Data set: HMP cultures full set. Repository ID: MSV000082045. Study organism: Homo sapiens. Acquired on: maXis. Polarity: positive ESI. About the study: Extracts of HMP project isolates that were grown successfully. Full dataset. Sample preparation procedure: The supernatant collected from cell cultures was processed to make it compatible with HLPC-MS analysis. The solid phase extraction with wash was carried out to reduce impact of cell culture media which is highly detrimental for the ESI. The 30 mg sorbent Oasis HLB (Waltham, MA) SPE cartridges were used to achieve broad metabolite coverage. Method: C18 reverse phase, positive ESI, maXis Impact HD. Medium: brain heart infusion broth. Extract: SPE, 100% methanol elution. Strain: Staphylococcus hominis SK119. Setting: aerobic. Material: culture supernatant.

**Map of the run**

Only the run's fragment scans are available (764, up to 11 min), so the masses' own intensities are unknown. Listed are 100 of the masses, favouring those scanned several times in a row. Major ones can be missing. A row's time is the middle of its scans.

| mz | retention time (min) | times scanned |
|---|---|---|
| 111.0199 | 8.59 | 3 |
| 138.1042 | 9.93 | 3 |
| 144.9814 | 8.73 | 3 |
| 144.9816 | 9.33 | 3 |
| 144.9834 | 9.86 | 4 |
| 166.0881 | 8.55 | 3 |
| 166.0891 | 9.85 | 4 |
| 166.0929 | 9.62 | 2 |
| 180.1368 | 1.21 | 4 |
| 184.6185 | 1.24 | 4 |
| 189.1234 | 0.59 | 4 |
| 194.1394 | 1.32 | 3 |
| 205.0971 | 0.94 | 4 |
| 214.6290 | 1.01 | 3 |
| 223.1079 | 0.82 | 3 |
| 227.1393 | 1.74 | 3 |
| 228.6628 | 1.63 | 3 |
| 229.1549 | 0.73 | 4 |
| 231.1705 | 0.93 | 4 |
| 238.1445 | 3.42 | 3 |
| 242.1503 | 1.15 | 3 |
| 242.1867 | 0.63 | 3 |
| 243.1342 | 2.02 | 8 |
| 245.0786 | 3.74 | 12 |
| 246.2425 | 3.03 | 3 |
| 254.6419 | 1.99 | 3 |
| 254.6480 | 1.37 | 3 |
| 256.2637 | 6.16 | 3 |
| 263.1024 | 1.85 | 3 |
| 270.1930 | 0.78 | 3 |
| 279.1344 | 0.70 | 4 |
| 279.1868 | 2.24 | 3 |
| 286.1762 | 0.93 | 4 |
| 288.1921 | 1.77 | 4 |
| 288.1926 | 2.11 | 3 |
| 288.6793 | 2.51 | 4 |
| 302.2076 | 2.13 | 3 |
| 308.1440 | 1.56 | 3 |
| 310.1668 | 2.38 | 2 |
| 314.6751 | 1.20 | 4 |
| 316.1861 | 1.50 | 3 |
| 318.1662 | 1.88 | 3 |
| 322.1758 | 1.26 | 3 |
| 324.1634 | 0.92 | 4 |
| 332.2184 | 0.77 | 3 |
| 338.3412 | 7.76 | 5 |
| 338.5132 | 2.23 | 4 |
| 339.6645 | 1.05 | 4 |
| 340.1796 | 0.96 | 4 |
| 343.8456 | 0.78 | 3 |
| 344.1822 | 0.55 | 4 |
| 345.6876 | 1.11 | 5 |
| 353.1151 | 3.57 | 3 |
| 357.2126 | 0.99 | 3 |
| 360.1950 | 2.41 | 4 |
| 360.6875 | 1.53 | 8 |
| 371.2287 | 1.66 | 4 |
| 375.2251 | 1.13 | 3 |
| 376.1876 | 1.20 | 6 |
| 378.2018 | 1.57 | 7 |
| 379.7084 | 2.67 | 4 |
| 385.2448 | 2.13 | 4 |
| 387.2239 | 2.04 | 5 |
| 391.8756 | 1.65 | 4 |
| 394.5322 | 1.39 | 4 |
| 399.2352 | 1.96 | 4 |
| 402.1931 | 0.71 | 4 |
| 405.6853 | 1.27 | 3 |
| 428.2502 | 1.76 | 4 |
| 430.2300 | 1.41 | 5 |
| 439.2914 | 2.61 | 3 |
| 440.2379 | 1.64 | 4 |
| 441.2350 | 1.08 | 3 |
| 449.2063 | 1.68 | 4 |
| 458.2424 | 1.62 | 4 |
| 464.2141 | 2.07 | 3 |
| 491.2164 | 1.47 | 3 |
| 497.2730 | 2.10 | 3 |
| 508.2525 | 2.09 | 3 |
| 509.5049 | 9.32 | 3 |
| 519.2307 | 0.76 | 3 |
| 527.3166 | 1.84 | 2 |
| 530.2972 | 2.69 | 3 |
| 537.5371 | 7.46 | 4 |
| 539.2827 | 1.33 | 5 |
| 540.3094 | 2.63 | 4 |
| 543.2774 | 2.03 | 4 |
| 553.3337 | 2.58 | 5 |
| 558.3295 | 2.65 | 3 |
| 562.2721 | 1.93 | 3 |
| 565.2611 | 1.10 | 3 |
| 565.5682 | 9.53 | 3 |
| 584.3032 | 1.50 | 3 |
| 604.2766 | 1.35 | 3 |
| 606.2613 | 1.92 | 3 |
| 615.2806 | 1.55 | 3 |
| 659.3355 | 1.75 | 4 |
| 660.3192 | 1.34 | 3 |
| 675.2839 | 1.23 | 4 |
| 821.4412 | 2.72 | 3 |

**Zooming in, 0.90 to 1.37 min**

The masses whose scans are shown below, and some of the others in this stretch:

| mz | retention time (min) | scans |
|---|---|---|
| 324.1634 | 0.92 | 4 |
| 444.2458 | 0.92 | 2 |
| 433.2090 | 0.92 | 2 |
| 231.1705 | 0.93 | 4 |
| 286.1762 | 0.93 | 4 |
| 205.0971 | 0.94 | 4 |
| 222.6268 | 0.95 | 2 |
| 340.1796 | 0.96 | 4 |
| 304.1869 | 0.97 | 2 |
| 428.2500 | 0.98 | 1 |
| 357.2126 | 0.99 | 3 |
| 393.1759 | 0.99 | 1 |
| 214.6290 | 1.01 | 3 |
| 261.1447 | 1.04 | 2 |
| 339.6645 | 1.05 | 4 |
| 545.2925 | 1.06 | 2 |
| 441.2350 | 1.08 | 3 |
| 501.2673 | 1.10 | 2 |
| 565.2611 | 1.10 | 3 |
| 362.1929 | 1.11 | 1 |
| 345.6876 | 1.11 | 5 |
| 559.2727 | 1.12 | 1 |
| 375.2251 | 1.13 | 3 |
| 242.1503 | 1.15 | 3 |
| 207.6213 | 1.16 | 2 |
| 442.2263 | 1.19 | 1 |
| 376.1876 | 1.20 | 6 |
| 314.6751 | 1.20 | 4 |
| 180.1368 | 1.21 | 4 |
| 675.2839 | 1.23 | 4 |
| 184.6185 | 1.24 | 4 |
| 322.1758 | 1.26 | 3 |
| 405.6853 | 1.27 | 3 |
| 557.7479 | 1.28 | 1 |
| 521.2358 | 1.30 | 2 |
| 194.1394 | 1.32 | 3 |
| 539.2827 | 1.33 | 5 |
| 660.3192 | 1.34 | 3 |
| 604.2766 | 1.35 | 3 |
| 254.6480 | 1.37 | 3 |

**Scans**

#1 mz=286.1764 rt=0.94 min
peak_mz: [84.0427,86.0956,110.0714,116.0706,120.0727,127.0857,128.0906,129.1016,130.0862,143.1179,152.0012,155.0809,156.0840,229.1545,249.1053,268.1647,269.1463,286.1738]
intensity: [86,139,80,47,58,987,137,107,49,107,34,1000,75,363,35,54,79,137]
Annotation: Likely formula C13H23N3O4 ([M+H]+, ion C13H24N3O4+). Likely class: Polypeptides.
Candidates for C13H23N3O4 [M+H]+, with the chance of each: Gly-Pro-Ile, CCC(C)C(NC(=O)C1CCCN1C(=O)CN)C(=O)O, p=15%; Gly-Pro-Leu, CC(C)CC(NC(=O)C1CCCN1C(=O)CN)C(=O)O, p=13%; none of these, p=72%
Fragment ions: 86.0956 = C5H12N+; 110.0714 = C5H8N3+; 116.0706 = C5H10NO2+; 127.0857 = C6H11N2O+; 129.1016 = C6H13N2O+; 130.0862 = C6H12NO2+; 143.1179 = C7H15N2O+; 155.0809 = C7H11N2O2+; 229.1545 = C11H21N2O3+ (C2H3NO lost); 268.1647 = C13H22N3O3+ (H2O lost); 286.1738 = C13H24N3O4+ precursor

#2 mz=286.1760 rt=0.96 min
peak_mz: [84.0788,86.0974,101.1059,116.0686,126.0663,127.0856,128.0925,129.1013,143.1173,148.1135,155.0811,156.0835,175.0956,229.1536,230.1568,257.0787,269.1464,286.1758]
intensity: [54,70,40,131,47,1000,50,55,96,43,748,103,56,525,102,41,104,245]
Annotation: Likely formula C13H23N3O4 ([M+H]+, ion C13H24N3O4+).
Fragment ions: 86.0974 = C5H12N+; 101.1059 = C5H13N2+; 126.0663 = C5H8N3O+; 127.0856 = C6H11N2O+; 129.1013 = C6H13N2O+; 143.1173 = C7H15N2O+; 155.0811 = C7H11N2O2+; 175.0956 = C8H15O4+; 229.1536 = C11H21N2O3+ (C2H3NO lost); 286.1758 = C13H24N3O4+ precursor

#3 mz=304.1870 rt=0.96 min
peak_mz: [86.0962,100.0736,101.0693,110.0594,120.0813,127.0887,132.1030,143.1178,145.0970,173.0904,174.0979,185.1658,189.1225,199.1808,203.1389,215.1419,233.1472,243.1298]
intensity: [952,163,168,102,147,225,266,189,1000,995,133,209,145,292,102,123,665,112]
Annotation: Likely formula C13H25N3O5 ([M+H]+, ion C13H26N3O5+).
Fragment ions: 86.0962 = C5H12N+; 110.0594 = C6H8NO+; 120.0813 = C8H10N+; 143.1178 = C7H15N2O+; 145.0970 = C6H13N2O2+; 173.0904 = C7H13N2O3+; 189.1225 = C8H17N2O3+; 199.1808 = C11H23N2O+; 203.1389 = C9H19N2O3+; 215.1419 = C13H17N3+•; 233.1472 = C10H21N2O4+ (C3H5NO lost)

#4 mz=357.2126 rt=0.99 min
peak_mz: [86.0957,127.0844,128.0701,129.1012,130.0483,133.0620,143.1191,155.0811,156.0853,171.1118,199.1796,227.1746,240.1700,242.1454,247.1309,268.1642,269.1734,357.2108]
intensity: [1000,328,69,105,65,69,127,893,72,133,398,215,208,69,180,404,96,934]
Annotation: Likely formula C16H28N4O5 ([M+H]+, ion C16H29N4O5+).
Candidates for C16H28N4O5 [M+H]+, with the chance of each: CC(C)CC(NC(=O)CNC(=O)C1CCCN1)C(=O)NC(C)C(=O)O (in silico), p=12%; CCC(C)C(NC(=O)CNC(=O)C1CCCN1)C(=O)NC(C)C(=O)O (in silico), p=7%; none of these, p=81%
Fragment ions: 86.0957 = C5H12N+; 128.0701 = C6H10NO2+; 129.1012 = C6H13N2O+; 155.0811 = C7H11N2O2+; 171.1118 = C8H15N2O2+; 199.1796 = C11H23N2O+; 227.1746 = C12H23N2O2+; 240.1700 = C12H22N3O2+; 268.1642 = C13H22N3O3+ (C3H7NO2 lost); 357.2108 = C16H29N4O5+ precursor

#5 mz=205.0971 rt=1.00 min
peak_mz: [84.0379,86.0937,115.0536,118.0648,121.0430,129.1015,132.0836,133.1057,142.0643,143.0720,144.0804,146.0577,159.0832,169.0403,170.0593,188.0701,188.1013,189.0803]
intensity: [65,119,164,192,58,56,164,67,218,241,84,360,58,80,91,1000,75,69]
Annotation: Ion formula C11H13N2O2+; adduct and structure open.
Candidates for C11H12N2O2 [M+H]+, with the chance of each: Tryptophan, NC(Cc1c[nH]c2ccccc12)C(=O)O, p=25%; none of these, p=75%
Fragment ions: 115.0536 = C9H7+ (C2H6N2O2 lost); 118.0648 = C8H8N+ (C3H5NO2 lost); 142.0643 = C10H8N+ (CH5NO2 lost); 143.0720 = C10H9N+•; 144.0804 = C10H10N+ (CH3NO2 lost); 170.0593 = C11H8NO+ (H2O + NH3 lost); 188.0701 = C11H10NO2+ (NH3 lost)

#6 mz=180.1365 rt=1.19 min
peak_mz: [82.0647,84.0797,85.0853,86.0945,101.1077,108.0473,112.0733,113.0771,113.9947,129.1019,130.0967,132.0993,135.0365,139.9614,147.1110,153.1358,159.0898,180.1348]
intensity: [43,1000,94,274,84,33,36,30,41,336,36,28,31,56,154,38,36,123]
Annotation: Small ions: 101.1077 C5H13N2+, 84.0797 C5H10N+. No formula scored well. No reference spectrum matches.

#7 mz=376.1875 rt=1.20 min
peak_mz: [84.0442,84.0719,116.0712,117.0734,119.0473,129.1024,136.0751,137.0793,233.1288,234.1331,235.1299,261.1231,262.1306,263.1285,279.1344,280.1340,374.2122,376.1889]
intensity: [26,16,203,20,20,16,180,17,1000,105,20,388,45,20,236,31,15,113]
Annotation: [M+H]+ of C19H25N3O5; probably Pro-Tyr-Pro, O=C(NC(Cc1ccc(O)cc1)C(=O)N1CCCC1C(=O)O)C1CCCN1 or a near isomer.
Fragment ions: 116.0712 = C5H10NO2+; 136.0751 = C8H10NO+; 233.1288 = C13H17N2O2+; 261.1231 = C14H17N2O3+; 279.1344 = C14H19N2O4+ (C5H7NO lost); 376.1889 = C19H26N3O5+ precursor

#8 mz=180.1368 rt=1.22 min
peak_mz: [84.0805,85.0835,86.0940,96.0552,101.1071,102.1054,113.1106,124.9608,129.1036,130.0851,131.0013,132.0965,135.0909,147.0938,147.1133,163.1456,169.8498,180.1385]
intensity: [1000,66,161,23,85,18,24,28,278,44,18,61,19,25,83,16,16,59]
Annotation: Tentative composition C11H18NO+. This scan alone may not settle the call.
Fragment ions: 84.0805 = C5H10N+ (C6H8O lost); 180.1385 = C11H18NO+ precursor

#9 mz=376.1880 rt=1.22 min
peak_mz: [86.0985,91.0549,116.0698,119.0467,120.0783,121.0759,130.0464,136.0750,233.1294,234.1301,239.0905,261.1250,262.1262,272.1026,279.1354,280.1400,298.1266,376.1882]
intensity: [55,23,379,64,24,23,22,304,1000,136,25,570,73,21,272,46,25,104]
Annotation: [M+H]+ of C19H25N3O5; probably Pro-Tyr-Pro, O=C(NC(Cc1ccc(O)cc1)C(=O)N1CCCC1C(=O)O)C1CCCN1 or a near isomer.
Fragment ions: 116.0698 = C5H10NO2+; 136.0750 = C8H10NO+; 233.1294 = C13H17N2O2+; 261.1250 = C17H15N3+•; 279.1354 = C17H17N3O+•; 376.1882 = C19H26N3O5+ precursor

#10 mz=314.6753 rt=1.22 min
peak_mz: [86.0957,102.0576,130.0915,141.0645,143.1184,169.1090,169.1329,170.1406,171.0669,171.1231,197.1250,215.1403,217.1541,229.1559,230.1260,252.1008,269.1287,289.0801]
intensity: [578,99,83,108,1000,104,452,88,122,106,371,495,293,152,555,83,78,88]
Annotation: Small ions: 86.0957 C5H12N+. No formula scored well. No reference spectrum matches.

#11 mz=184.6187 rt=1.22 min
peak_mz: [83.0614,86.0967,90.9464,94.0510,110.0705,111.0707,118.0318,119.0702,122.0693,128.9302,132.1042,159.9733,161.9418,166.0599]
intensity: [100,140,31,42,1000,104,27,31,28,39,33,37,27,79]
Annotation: No formula scored well. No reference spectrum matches.

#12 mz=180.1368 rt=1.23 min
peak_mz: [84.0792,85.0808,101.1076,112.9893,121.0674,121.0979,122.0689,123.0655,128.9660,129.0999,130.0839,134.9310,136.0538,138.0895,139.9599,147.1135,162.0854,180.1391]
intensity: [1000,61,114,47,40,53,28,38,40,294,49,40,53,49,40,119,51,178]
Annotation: Tentative composition C11H18NO+. This scan alone may not settle the call. Some main peaks are unassigned, so the spectrum may be mixed.

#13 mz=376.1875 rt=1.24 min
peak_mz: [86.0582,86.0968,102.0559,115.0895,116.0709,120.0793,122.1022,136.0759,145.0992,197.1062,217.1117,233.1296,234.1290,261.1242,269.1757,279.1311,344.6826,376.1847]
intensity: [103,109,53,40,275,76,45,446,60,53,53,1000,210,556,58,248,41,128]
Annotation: Ion formula C19H26N3O5+; adduct and structure open.
Fragment ions: 86.0968 = C5H12N+; 102.0559 = C4H8NO2+; 116.0709 = C5H10NO2+; 120.0793 = C8H10N+; 136.0759 = C8H10NO+; 197.1062 = C13H13N2+; 261.1242 = C14H17N2O3+; 279.1311 = C14H19N2O4+ (C5H7NO lost); 376.1847 = C19H26N3O5+ precursor

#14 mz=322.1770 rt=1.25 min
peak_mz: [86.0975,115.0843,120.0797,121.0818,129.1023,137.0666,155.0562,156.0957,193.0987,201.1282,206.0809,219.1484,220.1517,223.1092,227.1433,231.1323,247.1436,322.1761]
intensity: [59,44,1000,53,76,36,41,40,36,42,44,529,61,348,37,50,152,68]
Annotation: [M+H]+ of C16H23N3O4; probably Val-Phe-Gly, CC(C)C(N)C(=O)NC(Cc1ccccc1)C(=O)NCC(=O)O or a near isomer. Likely class: Polypeptides.
Fragment ions: 120.0797 = C8H10N+; 129.1023 = C6H13N2O+; 201.1282 = C14H17O+; 206.0809 = C11H12NO3+; 219.1484 = C13H19N2O+; 223.1092 = C14H13N3+•; 231.1323 = C10H19N2O4+ (C6H5N lost); 247.1436 = C14H19N2O2+ (C2H5NO2 lost); 322.1761 = C16H24N3O4+ precursor

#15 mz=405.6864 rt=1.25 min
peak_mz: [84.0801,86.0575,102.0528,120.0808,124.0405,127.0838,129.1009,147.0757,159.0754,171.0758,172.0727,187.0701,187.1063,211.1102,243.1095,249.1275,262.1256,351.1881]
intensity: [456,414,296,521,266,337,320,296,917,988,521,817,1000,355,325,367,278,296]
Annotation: Small ions: 147.0757 C5H11N2O3+, 120.0808 C8H10N+, 84.0801 C5H10N+. No formula scored well. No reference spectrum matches.

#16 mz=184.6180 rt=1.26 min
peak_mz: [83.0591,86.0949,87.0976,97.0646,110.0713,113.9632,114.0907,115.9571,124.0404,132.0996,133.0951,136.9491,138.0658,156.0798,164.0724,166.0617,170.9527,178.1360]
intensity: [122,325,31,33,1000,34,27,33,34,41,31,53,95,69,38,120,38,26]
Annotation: No formula scored well. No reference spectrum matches.

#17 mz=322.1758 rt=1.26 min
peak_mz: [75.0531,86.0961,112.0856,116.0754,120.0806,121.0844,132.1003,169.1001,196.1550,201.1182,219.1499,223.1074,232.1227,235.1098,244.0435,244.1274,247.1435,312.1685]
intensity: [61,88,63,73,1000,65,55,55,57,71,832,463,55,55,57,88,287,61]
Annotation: [M+H]+ of C16H23N3O4; probably Val-Phe-Gly, CC(C)C(N)C(=O)NC(Cc1ccccc1)C(=O)NCC(=O)O or a near isomer.
Fragment ions: 86.0961 = C5H12N+; 112.0856 = C5H10N3+; 120.0806 = C8H10N+; 169.1001 = C13H13+; 219.1499 = C13H19N2O+; 223.1074 = C11H15N2O3+ (C5H9NO lost); 244.1274 = C10H18N3O4+ (C6H6 lost); 247.1435 = C14H19N2O2+ (C2H5NO2 lost)

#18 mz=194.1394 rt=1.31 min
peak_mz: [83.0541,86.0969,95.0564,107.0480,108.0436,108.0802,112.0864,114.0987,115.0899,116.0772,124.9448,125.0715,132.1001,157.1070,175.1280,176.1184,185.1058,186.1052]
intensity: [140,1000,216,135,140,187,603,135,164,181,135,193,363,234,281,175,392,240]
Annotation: Tentative composition C8H20NO4+. This scan alone may not settle the call. Some main peaks are unassigned, so the spectrum may be mixed.

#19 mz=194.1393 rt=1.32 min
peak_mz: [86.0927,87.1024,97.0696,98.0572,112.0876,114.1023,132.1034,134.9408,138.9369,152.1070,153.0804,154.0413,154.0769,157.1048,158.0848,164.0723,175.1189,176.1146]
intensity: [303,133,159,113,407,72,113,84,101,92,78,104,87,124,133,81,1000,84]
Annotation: Tentative composition C8H20NO4+. This scan alone may not settle the call.

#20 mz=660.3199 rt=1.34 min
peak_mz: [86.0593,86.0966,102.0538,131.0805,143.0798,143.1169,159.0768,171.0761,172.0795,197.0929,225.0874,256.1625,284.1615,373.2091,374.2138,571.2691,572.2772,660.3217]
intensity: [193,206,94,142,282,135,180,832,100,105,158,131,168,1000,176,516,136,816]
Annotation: Tentative composition C27H46N7O12+.
Fragment ions: 86.0593 = C4H8NO+; 86.0966 = C5H12N+; 102.0538 = C4H8NO2+; 131.0805 = C5H11N2O2+; 143.1169 = C7H15N2O+; 159.0768 = C6H11N2O3+; 171.0761 = C7H11N2O3+; 197.0929 = C9H13N2O3+; 256.1625 = C7H22N5O5+; 571.2691 = C24H39N6O10+ (C3H7NO2 lost); 660.3217 = C27H46N7O12+ precursor

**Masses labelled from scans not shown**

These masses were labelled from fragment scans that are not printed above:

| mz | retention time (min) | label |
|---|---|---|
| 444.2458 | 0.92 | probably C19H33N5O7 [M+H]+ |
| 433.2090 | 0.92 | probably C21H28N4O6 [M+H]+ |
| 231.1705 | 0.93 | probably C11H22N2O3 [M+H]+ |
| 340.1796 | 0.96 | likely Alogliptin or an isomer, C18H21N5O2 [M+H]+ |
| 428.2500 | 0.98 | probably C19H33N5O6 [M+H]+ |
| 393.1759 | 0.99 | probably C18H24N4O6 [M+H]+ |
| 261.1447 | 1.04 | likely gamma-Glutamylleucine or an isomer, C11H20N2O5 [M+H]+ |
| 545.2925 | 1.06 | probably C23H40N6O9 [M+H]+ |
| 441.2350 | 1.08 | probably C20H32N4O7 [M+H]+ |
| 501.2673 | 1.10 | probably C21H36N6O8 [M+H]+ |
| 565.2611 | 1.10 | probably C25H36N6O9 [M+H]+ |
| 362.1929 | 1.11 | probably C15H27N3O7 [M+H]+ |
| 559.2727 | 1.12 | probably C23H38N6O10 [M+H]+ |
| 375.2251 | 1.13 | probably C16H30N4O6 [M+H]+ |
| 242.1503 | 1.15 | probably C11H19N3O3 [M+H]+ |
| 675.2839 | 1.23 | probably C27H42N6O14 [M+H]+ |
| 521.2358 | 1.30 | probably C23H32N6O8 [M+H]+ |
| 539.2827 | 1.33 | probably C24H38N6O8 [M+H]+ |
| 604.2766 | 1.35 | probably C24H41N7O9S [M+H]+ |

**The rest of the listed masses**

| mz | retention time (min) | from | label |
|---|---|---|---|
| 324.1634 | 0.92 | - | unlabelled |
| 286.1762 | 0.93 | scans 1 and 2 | probably C13H23N3O4 [M+H]+ |
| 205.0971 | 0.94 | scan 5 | C11H13N2O2+ |
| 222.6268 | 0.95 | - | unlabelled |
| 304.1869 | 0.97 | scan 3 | probably C13H25N3O5 [M+H]+ |
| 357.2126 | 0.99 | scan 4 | probably C16H28N4O5 [M+H]+ |
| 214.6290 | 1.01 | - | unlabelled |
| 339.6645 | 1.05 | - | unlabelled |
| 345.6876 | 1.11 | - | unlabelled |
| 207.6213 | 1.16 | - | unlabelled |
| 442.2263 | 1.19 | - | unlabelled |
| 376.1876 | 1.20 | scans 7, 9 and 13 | likely Pro-Tyr-Pro or an isomer, C19H25N3O5 [M+H]+ |
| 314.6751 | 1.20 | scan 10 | unlabelled |
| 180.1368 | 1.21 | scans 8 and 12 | tentatively C11H18NO+ |
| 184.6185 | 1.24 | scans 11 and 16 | unlabelled |
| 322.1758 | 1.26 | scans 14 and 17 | likely Val-Phe-Gly or an isomer, C16H23N3O4 [M+H]+ |
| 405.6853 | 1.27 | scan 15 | unlabelled |
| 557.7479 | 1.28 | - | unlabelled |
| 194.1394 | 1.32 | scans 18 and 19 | tentatively C8H20NO4+ (the spectrum may be mixed) |
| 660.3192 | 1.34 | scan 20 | tentatively C27H46N7O12+ |
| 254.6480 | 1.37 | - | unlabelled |